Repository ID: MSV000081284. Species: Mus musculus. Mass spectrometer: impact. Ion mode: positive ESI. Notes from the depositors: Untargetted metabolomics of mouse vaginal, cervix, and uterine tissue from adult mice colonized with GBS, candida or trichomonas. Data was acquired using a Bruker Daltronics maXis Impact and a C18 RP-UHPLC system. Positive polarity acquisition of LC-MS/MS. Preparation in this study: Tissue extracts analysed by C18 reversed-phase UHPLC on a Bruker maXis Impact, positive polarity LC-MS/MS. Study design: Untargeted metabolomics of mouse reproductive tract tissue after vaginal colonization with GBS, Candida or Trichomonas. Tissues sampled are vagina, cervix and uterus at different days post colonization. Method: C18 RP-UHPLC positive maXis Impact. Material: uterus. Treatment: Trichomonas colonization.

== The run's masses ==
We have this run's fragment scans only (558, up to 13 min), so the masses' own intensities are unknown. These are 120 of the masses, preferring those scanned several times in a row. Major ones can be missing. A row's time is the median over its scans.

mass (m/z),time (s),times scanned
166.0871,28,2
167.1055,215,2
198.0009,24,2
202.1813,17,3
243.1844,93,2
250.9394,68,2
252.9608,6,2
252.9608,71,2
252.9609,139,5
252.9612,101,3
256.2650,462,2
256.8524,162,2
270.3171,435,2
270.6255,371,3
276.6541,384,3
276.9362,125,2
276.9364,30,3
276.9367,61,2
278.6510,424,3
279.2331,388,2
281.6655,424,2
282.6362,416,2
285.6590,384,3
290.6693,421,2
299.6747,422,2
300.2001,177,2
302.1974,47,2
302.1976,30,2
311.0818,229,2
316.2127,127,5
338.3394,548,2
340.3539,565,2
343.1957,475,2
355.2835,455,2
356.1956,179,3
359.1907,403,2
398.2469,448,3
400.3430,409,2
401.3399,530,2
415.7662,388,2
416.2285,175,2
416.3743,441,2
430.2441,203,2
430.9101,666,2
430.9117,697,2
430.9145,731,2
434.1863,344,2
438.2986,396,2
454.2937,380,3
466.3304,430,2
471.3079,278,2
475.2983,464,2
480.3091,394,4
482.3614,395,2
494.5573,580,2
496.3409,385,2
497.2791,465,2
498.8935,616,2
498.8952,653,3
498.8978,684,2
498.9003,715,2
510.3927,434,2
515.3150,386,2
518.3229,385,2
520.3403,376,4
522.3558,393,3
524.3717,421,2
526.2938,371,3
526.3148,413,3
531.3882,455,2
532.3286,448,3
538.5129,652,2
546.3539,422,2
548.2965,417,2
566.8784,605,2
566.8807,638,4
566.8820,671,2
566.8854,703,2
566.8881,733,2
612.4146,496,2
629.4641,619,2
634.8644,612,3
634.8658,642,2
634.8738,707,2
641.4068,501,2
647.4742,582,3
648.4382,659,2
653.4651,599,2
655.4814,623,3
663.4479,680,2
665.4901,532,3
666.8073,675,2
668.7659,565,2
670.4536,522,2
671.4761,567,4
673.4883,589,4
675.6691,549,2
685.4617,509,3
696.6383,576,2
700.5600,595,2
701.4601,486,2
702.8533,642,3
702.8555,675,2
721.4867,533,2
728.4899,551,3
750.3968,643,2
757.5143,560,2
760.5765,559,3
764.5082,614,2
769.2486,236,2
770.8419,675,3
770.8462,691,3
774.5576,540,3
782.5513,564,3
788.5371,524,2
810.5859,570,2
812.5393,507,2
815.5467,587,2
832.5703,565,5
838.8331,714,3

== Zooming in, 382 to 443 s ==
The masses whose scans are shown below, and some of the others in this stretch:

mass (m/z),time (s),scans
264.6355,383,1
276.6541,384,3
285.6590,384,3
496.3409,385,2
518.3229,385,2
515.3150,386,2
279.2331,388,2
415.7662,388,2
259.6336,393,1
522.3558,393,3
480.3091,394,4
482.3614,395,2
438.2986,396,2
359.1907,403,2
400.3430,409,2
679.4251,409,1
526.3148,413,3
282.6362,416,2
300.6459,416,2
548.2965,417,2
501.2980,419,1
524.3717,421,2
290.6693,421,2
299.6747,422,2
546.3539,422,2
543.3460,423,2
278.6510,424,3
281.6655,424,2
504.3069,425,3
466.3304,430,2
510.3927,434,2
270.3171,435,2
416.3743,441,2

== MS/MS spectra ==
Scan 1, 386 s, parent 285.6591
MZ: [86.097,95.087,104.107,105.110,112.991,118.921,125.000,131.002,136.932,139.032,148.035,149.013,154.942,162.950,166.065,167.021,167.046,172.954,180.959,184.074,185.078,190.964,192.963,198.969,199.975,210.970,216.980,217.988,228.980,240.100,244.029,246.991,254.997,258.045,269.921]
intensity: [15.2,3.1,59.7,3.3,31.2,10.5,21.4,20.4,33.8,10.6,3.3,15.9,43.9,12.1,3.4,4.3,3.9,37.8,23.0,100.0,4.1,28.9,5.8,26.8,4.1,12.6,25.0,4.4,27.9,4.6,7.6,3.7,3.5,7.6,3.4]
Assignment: Likely inorganic or metal-containing ion. A better scan would help confirm this. Estimated probability 0.71.

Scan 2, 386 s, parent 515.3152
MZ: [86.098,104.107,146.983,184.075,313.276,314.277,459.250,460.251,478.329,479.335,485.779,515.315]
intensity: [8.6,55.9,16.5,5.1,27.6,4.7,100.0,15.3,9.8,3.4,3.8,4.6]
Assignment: By mass alone: 104.107 C5H14NO+, 86.098 C5H12N+. Commonly read as 104.107 (choline), though other structures fit. No confident formula. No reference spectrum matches.

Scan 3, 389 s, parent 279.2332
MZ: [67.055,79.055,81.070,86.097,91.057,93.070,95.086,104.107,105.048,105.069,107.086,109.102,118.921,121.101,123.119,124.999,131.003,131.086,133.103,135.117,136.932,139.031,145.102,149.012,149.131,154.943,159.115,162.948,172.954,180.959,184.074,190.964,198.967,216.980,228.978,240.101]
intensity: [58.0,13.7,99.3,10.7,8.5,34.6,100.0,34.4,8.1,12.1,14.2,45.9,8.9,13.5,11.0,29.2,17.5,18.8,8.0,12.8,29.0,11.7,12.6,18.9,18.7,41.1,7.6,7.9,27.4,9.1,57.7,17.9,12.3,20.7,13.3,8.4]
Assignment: By mass alone: 135.117 C10H15+, 109.102 C8H13+, 107.086 C8H11+, 105.069 C8H9+, 95.086 C7H11+, 93.070 C7H9+, 86.097 C5H12N+, 81.070 C6H9+, 79.055 C6H7+, 67.055 C5H7+. No confident formula. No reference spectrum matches.

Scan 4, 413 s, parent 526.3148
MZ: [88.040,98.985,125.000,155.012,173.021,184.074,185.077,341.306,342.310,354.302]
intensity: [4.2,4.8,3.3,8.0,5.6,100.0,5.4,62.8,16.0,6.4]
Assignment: Tentatively the lipid LPS 18:0 (C24H48NO9P, [M+H]+). Estimated probability 0.57.
Assigned peaks:
  88.040 = C3H6NO2+
  98.985 = H4O4P+
  155.012 = C3H8O5P+
  173.021 = C3H10O6P+
  184.074 = C5H15NO4P+
  341.306 = C21H41O3+
  354.302 = C21H40NO3+

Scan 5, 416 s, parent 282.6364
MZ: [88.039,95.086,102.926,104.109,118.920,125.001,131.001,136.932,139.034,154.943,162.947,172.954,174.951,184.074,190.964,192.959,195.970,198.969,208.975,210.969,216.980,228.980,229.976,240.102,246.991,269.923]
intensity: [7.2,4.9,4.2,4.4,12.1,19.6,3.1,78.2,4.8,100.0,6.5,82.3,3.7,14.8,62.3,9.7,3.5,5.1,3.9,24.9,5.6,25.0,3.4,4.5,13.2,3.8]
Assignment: Likely inorganic or metal-containing ion. Estimated probability 0.80.

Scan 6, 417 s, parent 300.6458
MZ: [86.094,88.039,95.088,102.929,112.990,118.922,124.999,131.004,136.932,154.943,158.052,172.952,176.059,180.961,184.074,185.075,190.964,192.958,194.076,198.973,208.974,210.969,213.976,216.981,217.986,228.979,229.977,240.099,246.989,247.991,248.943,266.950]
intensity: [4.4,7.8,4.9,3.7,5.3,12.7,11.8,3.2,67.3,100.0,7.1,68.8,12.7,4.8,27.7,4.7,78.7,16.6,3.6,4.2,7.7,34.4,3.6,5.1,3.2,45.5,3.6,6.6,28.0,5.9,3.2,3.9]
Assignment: Likely inorganic or metal-containing ion. Estimated probability 0.80.

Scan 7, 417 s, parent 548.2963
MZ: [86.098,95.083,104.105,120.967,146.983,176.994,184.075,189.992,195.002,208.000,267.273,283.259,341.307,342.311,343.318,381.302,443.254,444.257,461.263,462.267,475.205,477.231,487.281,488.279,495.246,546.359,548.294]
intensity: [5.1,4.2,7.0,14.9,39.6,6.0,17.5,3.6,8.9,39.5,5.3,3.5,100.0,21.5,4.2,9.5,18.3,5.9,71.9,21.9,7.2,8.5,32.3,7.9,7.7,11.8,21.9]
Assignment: Elutes with scan 4, and the two masses fit one molecule, C24H48NO9P, as [M+H]+ there and [M+Na]+ here. Tentatively the lipid LPS 18:0 (C24H48NO9P, [M+Na]+). Estimated probability 0.65.
Assigned peaks:
  86.098 = C5H12N+
  146.983 = C2H5NaO4P+
  208.000 = C3H8NNaO6P+
  341.307 = C21H41O3+
  381.302 = C23H41O4+
  443.254 = C21H41NaO6P+
  487.281 = C23H45NaO7P+ (CH3NO2 lost)
  548.294 = C24H48NNaO9P+ precursor

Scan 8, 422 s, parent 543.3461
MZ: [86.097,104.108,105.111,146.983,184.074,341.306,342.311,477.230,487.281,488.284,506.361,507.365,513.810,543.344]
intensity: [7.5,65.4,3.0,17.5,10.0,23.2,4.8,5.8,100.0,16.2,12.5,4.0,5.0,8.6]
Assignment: By mass alone: 104.108 C5H14NO+, 86.097 C5H12N+. Commonly read as 104.108 (choline), though other structures fit. No confident formula. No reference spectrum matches.

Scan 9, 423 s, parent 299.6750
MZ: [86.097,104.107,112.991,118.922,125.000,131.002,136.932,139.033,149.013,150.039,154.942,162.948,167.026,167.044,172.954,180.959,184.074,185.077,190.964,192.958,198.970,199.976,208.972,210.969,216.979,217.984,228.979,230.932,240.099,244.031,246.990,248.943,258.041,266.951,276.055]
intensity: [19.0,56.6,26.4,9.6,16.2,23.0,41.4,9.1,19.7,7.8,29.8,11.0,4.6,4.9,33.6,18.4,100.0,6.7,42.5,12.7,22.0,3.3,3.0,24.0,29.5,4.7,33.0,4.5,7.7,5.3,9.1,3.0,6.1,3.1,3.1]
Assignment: By mass alone: 86.097 C5H12N+. No confident formula. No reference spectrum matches.

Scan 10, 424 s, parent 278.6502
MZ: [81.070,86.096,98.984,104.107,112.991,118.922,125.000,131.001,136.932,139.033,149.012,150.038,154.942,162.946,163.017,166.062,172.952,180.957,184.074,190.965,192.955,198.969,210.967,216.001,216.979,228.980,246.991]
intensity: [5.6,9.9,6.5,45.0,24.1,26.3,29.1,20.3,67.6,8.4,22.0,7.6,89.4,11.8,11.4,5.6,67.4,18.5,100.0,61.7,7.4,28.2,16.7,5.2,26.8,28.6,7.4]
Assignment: Likely inorganic or metal-containing ion. A better scan would help confirm this. Estimated probability 0.78.

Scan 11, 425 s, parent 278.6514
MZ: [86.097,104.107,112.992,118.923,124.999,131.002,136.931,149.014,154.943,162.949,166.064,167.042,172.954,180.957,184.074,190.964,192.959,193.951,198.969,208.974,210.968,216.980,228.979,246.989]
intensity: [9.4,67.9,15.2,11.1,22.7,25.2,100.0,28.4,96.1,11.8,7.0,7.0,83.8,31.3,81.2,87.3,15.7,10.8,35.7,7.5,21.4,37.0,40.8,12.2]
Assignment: Likely inorganic or metal-containing ion. A better scan would help confirm this. Estimated probability 0.52.

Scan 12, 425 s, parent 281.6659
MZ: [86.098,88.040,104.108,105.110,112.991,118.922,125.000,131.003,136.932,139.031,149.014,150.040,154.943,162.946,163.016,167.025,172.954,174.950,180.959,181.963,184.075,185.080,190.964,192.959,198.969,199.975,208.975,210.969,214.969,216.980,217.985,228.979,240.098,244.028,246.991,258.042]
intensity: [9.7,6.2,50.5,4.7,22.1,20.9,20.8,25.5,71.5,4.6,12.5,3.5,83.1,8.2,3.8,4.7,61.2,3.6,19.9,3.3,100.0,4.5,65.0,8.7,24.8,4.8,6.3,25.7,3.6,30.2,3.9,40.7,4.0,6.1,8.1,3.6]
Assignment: No confident formula. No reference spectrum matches.

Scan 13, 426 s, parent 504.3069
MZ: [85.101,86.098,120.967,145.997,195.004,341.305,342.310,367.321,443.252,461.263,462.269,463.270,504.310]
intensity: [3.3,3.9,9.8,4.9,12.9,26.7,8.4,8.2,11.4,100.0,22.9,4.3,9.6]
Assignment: Ion formula C23H48NNaO7P+; adduct and structure open. A better scan would help confirm this.

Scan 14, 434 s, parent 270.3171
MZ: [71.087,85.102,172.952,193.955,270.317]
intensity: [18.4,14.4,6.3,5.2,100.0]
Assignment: Best ion formula, uncertain: C18H40N+. Estimated probability 0.55. Likely class: Organonitrogen compounds.
Assigned peaks:
  71.087 = C5H11+
  85.102 = C6H13+
  270.317 = C18H40N+ precursor

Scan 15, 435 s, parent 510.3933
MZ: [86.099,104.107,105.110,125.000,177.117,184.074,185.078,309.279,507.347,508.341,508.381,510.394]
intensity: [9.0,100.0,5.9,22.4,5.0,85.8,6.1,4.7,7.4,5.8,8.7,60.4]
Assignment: Likely the lipid LPC O-18:0 (C26H56NO6P, [M+H]+). Estimated probability 0.76.
Assigned peaks:
  104.107 = C5H14NO+
  125.000 = C2H6O4P+
  184.074 = C5H15NO4P+
  510.394 = C26H57NO6P+ precursor

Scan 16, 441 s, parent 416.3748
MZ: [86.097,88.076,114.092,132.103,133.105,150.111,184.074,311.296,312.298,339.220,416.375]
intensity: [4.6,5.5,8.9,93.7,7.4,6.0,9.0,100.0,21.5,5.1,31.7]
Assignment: Tentatively CCCCCCCCCCCCCCCCCC(=O)OCCN(CCO)CCO or a related isomer (C24H49NO4, [M+H]+). Estimated probability 0.62.
Assigned peaks:
  86.097 = C5H12N+
  88.076 = C4H10NO+
  114.092 = C6H12NO+
  132.103 = C6H14NO2+
  311.296 = C20H39O2+
  416.375 = C24H50NO4+ precursor

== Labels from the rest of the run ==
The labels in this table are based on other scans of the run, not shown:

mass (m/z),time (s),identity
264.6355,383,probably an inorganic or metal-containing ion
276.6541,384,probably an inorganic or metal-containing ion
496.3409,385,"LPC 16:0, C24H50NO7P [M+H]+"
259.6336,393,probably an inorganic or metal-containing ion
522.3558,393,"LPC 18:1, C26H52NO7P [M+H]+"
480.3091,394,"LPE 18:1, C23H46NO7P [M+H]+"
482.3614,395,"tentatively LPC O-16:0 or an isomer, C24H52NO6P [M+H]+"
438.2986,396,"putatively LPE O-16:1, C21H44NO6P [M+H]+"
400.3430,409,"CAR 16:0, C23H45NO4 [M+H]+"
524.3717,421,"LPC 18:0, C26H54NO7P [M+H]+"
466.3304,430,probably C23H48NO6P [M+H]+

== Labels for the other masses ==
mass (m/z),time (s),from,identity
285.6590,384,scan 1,probably an inorganic or metal-containing ion
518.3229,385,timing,probably [M+Na]+ of the molecule that gives 496.3409 (LPC 16:0)
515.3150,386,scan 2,unlabelled
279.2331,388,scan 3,unlabelled
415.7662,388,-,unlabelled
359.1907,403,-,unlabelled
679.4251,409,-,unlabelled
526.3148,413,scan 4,"tentatively LPS 18:0, C24H48NO9P [M+H]+"
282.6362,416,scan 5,probably an inorganic or metal-containing ion
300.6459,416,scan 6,probably an inorganic or metal-containing ion
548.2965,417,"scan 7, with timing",probably [M+Na]+ of the molecule that gives 526.3148 (tentatively LPS 18:0)
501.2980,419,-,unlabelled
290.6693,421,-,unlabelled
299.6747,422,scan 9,unlabelled
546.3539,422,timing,probably [M+Na]+ of the molecule that gives 524.3717 (LPC 18:0)
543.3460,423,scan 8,unlabelled
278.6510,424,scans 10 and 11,probably an inorganic or metal-containing ion
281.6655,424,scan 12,unlabelled
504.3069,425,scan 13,probably C23H48NNaO7P+
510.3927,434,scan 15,"likely LPC O-18:0, C26H56NO6P [M+H]+"
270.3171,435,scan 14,tentatively C18H40N+
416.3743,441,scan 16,"tentatively CCCCCCCCCCCCCCCCCC(=O)OCCN(CCO)CCO or an isomer, C24H49NO4 [M+H]+, usually a lab contaminant"

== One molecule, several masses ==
- At 385 s, 2 masses probably come from one molecule, LPC 16:0 (C24H50NO7P): 496.3409 [M+H]+ and 518.3229 [M+Na]+.
- At 413 s, 2 masses probably come from one molecule, tentatively LPS 18:0 (C24H48NO9P): 526.3148 [M+H]+ and 548.2965 [M+Na]+.
- At 421 s, 2 masses probably come from one molecule, LPC 18:0 (C26H54NO7P): 524.3717 [M+H]+ and 546.3539 [M+Na]+.